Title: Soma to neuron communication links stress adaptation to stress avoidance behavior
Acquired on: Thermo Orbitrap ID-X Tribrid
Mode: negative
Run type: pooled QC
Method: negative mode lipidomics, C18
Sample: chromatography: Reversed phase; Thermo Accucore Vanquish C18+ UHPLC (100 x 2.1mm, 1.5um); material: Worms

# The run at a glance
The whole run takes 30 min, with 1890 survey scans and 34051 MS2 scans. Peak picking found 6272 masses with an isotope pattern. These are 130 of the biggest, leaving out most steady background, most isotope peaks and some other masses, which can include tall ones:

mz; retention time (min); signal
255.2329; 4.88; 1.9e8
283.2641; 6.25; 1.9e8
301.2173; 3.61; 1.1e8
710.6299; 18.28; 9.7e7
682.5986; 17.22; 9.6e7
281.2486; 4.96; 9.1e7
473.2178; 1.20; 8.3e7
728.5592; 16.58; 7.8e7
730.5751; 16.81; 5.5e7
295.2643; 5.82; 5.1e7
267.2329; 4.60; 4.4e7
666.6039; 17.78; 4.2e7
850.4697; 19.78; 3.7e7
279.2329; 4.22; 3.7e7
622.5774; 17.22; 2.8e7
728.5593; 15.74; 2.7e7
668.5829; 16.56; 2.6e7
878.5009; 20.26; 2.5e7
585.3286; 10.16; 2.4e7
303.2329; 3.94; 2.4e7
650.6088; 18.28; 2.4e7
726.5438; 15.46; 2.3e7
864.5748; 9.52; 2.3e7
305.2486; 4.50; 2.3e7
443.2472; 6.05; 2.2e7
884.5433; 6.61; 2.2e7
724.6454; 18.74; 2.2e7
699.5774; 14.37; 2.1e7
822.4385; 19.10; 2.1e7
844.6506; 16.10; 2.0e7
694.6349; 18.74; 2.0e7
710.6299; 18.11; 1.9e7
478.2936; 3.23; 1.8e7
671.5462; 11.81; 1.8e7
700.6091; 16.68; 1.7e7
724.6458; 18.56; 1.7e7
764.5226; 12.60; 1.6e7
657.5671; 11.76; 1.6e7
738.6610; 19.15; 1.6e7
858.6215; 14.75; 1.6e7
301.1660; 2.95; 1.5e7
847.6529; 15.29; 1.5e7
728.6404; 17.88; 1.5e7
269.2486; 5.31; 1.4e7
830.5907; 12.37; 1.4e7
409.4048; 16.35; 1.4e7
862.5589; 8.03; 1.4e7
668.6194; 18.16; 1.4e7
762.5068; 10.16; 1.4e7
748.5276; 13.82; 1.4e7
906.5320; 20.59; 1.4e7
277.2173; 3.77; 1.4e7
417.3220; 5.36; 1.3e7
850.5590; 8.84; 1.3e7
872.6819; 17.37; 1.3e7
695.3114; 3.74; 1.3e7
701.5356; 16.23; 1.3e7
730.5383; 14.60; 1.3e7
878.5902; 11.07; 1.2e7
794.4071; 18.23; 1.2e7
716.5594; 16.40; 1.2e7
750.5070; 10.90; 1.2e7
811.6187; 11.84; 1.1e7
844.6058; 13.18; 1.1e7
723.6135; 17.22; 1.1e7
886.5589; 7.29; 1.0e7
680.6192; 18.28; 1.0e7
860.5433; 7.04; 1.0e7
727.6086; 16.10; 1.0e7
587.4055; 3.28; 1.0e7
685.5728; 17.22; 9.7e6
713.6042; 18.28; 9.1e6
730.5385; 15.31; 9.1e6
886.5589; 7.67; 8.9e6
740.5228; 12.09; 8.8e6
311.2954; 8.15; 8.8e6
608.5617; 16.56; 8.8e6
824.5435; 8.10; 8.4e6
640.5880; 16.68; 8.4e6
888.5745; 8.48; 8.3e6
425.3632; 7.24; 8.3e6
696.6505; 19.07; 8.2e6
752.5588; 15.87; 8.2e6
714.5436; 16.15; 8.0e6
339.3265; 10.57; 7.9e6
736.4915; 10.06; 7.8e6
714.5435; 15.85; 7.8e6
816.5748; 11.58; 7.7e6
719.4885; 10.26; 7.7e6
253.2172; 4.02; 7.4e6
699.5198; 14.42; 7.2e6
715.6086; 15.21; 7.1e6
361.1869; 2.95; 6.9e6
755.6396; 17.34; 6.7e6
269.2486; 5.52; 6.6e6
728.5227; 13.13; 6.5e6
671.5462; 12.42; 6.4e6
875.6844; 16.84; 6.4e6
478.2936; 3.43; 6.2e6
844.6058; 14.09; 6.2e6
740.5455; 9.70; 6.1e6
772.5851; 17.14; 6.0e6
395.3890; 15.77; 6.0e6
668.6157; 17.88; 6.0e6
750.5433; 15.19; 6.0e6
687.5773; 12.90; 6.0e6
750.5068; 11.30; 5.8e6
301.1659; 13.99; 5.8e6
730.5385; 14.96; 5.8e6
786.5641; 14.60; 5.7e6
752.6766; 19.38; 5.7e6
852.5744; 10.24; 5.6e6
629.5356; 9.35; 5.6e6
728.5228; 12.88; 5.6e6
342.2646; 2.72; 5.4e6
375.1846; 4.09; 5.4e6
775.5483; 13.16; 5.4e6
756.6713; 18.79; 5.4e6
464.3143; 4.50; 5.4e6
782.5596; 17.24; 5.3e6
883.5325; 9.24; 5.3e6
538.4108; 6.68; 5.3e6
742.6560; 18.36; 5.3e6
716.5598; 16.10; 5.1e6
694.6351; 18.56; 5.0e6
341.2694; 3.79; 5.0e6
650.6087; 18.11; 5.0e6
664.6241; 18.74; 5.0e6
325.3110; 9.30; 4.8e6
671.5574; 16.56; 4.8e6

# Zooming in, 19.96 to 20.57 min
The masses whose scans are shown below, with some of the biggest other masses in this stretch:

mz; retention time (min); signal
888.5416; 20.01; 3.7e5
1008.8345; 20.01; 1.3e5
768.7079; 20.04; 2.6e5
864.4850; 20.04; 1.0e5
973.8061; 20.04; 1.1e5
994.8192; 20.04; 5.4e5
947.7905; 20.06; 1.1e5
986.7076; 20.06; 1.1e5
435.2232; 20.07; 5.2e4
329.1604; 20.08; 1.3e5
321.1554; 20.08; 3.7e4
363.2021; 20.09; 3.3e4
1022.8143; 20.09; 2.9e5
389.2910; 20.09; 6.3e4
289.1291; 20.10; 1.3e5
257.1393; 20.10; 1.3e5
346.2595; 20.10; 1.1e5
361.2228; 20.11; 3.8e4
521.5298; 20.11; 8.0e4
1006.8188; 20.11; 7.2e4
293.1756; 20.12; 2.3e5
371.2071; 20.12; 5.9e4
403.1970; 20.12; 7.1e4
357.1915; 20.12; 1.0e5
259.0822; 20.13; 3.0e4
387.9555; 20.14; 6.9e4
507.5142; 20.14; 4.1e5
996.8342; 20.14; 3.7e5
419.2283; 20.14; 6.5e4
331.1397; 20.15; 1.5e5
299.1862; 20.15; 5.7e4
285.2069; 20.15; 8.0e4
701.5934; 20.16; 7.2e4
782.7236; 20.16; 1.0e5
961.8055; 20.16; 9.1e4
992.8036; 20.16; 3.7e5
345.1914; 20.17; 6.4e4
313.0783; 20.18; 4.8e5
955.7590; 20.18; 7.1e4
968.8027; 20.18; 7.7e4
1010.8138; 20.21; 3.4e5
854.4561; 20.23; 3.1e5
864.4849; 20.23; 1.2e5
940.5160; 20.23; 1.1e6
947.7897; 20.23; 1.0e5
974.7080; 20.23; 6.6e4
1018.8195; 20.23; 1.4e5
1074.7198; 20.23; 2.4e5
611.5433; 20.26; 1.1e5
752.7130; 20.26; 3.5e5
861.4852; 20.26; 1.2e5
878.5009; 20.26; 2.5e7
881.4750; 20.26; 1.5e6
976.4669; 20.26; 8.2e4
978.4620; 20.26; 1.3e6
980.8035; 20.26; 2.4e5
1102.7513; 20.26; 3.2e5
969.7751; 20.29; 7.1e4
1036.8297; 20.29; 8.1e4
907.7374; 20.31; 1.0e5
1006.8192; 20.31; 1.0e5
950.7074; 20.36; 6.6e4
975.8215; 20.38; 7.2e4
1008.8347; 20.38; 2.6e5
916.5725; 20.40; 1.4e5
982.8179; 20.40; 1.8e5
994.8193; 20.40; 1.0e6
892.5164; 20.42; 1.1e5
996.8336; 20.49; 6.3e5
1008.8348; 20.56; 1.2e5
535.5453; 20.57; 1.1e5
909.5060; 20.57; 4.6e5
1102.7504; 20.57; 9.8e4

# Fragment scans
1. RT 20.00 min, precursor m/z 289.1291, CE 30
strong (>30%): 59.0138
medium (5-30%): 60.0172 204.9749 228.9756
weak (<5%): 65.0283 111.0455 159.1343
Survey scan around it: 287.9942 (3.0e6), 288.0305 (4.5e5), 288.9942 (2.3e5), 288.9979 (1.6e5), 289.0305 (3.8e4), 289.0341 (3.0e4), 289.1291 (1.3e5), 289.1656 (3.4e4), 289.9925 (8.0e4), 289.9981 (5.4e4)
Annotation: Composition C13H21O7-; not identified further. Another ion of the same compound would help confirm this.
Peak formulas, by exact mass:
111.0455 C6H7O2-
59.0138 C2H3O2-

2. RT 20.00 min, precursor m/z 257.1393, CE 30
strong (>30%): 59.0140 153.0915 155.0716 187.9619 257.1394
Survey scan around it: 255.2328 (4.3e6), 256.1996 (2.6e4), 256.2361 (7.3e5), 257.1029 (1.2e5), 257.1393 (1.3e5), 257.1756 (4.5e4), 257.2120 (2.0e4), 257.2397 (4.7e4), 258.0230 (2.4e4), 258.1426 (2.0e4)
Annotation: Composition C13H21O5-; not identified further.
Peak formulas, by exact mass:
257.1394 C13H21O5- precursor
155.0716 C8H11O3-
153.0915 C9H13O2-
59.0140 C2H3O2-

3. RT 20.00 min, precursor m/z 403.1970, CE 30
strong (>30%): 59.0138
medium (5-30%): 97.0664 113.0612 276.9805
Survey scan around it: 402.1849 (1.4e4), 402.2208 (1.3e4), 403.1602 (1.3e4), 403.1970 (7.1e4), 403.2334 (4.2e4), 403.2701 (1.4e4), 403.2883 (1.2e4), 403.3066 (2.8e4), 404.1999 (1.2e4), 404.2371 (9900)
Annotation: Composition C19H31O9-; not identified further.
Peak formulas, by exact mass:
113.0612 C6H9O2-
97.0664 C6H9O-
59.0138 C2H3O2-

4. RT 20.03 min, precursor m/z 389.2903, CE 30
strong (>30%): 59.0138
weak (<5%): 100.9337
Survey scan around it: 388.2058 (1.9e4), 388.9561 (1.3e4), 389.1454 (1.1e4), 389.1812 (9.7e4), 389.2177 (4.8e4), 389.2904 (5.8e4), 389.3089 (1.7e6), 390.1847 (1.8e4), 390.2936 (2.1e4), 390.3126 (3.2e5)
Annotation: Composition C21H41O6-; not identified further.
Peak formulas, by exact mass:
59.0138 C2H3O2-

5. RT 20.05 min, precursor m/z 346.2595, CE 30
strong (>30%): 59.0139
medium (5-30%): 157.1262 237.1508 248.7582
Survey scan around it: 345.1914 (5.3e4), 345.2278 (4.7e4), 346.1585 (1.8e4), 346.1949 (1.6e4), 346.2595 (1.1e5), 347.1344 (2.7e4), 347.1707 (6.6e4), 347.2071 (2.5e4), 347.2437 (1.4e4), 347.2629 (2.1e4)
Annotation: Composition C18H36NO5-; not identified further.
Peak formulas, by exact mass:
59.0139 C2H3O2-

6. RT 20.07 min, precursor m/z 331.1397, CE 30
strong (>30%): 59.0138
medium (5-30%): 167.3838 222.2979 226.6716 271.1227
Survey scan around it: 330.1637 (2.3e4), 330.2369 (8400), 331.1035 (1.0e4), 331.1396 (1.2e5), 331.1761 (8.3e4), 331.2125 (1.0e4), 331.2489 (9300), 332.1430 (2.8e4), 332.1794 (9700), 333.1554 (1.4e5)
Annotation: Composition C15H23O8-; not identified further.
Peak formulas, by exact mass:
59.0138 C2H3O2-

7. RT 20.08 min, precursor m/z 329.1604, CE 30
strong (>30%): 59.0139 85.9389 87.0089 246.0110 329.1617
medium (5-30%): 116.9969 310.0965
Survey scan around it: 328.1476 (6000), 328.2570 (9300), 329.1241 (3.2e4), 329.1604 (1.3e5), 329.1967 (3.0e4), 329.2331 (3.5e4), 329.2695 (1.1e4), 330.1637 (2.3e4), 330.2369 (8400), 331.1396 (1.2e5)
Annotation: Composition C16H25O7-; not identified further. This scan alone may not settle the call.
Peak formulas, by exact mass:
329.1617 C16H25O7- precursor
87.0089 C3H3O3-
59.0139 C2H3O2-

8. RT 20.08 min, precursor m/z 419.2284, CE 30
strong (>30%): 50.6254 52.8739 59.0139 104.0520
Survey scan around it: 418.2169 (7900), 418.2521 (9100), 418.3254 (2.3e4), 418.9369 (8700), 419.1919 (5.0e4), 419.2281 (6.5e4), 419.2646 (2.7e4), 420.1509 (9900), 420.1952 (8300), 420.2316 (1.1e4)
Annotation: Composition C20H35O9-; not identified further. This scan alone may not settle the call. Much of the strong signal is not assigned to this ion. The spectrum may be mixed.

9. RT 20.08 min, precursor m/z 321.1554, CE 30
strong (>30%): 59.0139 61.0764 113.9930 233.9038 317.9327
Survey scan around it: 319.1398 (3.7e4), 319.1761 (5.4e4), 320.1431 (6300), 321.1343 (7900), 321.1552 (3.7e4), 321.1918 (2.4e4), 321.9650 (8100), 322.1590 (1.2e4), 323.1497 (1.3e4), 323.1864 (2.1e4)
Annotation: Tentative composition C14H25O8-. This scan alone may not settle the call. Much of the strong signal is not assigned to this ion.

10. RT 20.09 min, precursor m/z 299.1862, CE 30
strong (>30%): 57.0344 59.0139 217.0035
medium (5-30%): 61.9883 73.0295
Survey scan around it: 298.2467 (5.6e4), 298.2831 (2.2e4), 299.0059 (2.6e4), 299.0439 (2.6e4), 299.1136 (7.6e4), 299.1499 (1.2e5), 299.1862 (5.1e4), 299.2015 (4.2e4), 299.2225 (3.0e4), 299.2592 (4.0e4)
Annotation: Tentative composition C16H27O5-. The spectrum may be mixed.
Peak formulas, by exact mass:
73.0295 C3H5O2-
59.0139 C2H3O2-
57.0344 C3H5O-

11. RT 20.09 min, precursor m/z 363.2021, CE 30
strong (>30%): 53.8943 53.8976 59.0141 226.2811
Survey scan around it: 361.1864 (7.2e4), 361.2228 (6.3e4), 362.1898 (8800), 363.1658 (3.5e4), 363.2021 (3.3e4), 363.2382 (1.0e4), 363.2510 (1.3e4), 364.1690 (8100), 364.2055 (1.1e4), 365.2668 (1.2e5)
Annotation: Composition C17H31O8-; not identified further. This scan alone may not settle the call. Much of the strong signal is not assigned to this ion. The spectrum may be mixed.

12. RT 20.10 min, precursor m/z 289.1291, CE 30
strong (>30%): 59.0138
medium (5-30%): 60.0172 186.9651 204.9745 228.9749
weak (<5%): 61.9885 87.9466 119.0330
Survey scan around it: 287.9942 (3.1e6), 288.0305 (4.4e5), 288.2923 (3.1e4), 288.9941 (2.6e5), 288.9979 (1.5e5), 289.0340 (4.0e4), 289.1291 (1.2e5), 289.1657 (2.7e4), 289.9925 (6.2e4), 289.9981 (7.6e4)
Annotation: Composition C13H21O7-; not identified further. Another ion of the same compound would help confirm this.
Peak formulas, by exact mass:
59.0138 C2H3O2-

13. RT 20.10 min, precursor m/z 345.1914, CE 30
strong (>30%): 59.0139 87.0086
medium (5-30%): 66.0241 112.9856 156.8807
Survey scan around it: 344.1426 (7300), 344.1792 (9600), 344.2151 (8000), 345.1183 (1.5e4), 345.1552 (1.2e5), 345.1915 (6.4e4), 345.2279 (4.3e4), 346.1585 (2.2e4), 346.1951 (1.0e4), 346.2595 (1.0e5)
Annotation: Tentative composition C17H29O7-. The spectrum may be mixed.
Peak formulas, by exact mass:
87.0086 C3H3O3-
59.0139 C2H3O2-

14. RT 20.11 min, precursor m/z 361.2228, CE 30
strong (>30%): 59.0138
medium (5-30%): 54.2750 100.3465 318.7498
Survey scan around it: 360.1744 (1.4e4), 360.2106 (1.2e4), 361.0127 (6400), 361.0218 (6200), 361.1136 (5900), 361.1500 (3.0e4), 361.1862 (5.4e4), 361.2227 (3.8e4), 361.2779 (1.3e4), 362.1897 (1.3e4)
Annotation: Composition C18H33O7-; not identified further. This scan alone may not settle the call. The spectrum may be mixed.
Peak formulas, by exact mass:
59.0138 C2H3O2-

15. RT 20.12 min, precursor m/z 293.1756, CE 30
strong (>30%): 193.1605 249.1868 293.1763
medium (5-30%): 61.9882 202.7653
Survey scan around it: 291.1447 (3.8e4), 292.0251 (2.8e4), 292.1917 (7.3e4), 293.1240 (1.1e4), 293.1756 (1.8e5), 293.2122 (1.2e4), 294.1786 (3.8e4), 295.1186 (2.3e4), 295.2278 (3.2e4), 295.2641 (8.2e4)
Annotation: Composition C17H25O4-; not identified further.
Peak formulas, by exact mass:
293.1763 C17H25O4- precursor
249.1868 C16H25O2- (loss of CO2)
193.1605 C13H21O-

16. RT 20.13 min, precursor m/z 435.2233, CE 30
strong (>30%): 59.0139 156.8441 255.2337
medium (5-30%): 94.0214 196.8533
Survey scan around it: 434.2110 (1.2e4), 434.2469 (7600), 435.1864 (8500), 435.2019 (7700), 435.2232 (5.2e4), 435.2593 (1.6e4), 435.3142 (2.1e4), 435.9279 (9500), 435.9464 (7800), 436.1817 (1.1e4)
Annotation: Composition C20H35O10-; not identified further. Another ion of the same compound would help confirm this.
Peak formulas, by exact mass:
255.2337 C16H31O2-
59.0139 C2H3O2-

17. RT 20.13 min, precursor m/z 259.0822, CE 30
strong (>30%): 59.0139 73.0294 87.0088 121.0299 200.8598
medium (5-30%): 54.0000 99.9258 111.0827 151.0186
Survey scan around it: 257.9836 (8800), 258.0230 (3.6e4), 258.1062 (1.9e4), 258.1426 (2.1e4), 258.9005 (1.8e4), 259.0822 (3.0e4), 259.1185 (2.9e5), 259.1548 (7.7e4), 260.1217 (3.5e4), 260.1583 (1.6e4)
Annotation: Composition C11H15O7-; not identified further.
Peak formulas, by exact mass:
121.0299 C7H5O2-
87.0088 C3H3O3-
73.0294 C3H5O2-
59.0139 C2H3O2-

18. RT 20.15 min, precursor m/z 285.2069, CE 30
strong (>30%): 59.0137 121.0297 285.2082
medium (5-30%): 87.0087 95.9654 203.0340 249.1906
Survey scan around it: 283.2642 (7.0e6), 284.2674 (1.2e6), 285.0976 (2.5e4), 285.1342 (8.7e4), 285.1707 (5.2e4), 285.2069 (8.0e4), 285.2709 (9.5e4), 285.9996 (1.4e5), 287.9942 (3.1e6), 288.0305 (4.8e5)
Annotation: Composition C16H29O4-; not identified further.
Peak formulas, by exact mass:
285.2082 C16H29O4- precursor
121.0297 C7H5O2-
87.0087 C3H3O3-
59.0137 C2H3O2-

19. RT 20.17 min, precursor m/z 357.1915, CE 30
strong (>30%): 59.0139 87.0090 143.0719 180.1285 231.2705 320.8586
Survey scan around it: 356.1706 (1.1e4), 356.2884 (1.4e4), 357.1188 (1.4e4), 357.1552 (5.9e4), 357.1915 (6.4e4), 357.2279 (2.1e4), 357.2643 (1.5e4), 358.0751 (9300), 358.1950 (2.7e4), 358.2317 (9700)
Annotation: Composition C18H29O7-; not identified further.
Peak formulas, by exact mass:
143.0719 C7H11O3-
87.0090 C3H3O3-
59.0139 C2H3O2-

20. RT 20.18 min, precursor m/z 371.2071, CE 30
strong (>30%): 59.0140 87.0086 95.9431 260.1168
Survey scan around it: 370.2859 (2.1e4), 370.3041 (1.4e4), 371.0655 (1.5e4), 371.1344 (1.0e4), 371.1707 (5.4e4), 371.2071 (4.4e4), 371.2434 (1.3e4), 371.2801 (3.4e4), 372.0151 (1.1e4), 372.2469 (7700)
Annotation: Composition C19H31O7-; not identified further.
Peak formulas, by exact mass:
87.0086 C3H3O3-
59.0140 C2H3O2-

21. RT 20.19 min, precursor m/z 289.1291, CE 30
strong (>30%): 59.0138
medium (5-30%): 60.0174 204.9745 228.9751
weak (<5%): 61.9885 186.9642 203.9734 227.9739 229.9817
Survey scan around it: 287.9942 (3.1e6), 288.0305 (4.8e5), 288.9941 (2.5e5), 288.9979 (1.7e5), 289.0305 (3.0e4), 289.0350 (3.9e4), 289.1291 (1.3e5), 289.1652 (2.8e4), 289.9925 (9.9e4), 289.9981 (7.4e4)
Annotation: Composition C13H21O7-; not identified further. Another ion of the same compound would help confirm this.
Peak formulas, by exact mass:
59.0138 C2H3O2-

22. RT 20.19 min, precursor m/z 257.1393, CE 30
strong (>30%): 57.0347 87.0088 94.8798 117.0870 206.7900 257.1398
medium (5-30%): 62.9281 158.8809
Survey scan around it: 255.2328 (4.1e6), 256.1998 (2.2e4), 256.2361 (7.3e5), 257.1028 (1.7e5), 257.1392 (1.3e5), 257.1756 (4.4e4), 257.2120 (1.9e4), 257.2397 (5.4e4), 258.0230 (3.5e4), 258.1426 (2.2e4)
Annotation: Composition C13H21O5-; not identified further. This scan alone may not settle the call. The spectrum may be mixed.

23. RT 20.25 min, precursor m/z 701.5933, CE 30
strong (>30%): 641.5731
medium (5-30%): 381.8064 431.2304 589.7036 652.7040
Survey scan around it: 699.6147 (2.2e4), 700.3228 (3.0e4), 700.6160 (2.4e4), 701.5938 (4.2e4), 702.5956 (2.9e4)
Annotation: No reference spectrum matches. Tentative formulas, best first: C41H81O8-, score 0.23. Mass differences fit C2H4O2 to 641.5731.

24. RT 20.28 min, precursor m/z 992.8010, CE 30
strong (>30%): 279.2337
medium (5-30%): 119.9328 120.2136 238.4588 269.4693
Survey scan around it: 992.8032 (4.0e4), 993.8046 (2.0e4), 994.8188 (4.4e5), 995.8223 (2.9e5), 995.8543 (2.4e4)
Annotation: Composition C59H111NO8P-; not identified further. This scan alone may not settle the call. Much of the strong signal is not assigned to this ion.

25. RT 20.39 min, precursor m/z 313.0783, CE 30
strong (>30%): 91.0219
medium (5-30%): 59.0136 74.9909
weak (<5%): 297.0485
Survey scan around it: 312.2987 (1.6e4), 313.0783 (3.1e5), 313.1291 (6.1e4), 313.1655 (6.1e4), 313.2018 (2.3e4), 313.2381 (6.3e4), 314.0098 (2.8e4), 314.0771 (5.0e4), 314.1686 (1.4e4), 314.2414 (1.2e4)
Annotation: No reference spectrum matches. Tentative formulas, best first: C11H21O6S2-, score 0.83. If right, neutral C11H22O6S2, [M-H]-. Under C11H21O6S2-: assigned product ions: 91.0219 C3H7OS-, 74.9909 C2H3OS-, 59.0136 C2H3O2-.

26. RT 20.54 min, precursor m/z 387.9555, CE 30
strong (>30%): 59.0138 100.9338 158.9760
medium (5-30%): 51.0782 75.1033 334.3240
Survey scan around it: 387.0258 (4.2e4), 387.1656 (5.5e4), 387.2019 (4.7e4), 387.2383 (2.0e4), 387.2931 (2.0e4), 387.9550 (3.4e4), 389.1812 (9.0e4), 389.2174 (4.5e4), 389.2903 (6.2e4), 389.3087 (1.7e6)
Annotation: Likely inorganic or metal-containing ion. The spectrum may be mixed.

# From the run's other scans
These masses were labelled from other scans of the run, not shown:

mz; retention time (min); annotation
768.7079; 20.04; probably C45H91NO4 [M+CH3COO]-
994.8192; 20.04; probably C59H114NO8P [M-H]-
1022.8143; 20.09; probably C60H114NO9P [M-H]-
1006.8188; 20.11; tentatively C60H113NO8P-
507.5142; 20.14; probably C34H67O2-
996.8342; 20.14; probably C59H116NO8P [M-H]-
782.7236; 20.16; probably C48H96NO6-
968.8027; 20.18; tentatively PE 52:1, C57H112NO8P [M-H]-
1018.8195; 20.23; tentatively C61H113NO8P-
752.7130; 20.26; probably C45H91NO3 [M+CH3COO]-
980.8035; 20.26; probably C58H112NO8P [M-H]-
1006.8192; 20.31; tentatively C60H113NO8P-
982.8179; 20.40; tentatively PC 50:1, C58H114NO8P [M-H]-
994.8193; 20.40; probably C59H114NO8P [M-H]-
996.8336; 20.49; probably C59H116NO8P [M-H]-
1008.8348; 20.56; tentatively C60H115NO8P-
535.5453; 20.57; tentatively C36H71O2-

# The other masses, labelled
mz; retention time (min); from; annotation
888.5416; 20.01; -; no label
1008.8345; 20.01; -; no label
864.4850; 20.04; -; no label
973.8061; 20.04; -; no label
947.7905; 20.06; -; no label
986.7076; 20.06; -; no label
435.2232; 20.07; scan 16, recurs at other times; probably C20H35O10- (perhaps background, or a peak's tail)
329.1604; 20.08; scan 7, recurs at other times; probably C16H25O7- (perhaps background, or a peak's tail)
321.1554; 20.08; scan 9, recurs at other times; tentatively C14H25O8- (the spectrum may be mixed) (perhaps background, or a peak's tail)
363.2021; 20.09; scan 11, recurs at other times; probably C17H31O8- (the spectrum may be mixed) (perhaps background, or a peak's tail)
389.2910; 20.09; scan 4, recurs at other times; C21H41O6- (perhaps background, or a peak's tail)
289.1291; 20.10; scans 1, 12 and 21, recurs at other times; probably C13H21O7- (perhaps background, or a peak's tail)
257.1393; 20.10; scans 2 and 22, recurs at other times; C13H21O5- (perhaps background, or a peak's tail)
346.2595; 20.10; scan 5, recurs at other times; C18H36NO5- (perhaps background, or a peak's tail)
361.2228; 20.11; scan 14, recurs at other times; probably C18H33O7- (the spectrum may be mixed) (perhaps background, or a peak's tail)
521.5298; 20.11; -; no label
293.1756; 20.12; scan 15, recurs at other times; C17H25O4- (perhaps background, or a peak's tail)
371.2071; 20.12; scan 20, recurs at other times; C19H31O7- (perhaps background, or a peak's tail)
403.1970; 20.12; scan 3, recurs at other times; C19H31O9- (perhaps background, or a peak's tail)
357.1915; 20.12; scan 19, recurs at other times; C18H29O7- (perhaps background, or a peak's tail)
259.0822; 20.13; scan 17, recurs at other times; C11H15O7- (perhaps background, or a peak's tail)
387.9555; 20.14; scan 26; probably an inorganic or metal-containing ion
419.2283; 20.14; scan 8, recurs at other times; probably C20H35O9- (the spectrum may be mixed) (perhaps background, or a peak's tail)
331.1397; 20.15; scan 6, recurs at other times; C15H23O8- (perhaps background, or a peak's tail)
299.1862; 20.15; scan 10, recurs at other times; tentatively C16H27O5- (the spectrum may be mixed) (perhaps background, or a peak's tail)
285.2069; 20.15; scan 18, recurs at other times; C16H29O4- (perhaps background, or a peak's tail)
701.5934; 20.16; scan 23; no label
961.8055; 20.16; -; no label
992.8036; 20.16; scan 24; probably C59H111NO8P- (the spectrum may be mixed)
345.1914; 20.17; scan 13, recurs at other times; tentatively C17H29O7- (the spectrum may be mixed) (perhaps background, or a peak's tail)
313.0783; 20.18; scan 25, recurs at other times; no label (perhaps background, or a peak's tail)
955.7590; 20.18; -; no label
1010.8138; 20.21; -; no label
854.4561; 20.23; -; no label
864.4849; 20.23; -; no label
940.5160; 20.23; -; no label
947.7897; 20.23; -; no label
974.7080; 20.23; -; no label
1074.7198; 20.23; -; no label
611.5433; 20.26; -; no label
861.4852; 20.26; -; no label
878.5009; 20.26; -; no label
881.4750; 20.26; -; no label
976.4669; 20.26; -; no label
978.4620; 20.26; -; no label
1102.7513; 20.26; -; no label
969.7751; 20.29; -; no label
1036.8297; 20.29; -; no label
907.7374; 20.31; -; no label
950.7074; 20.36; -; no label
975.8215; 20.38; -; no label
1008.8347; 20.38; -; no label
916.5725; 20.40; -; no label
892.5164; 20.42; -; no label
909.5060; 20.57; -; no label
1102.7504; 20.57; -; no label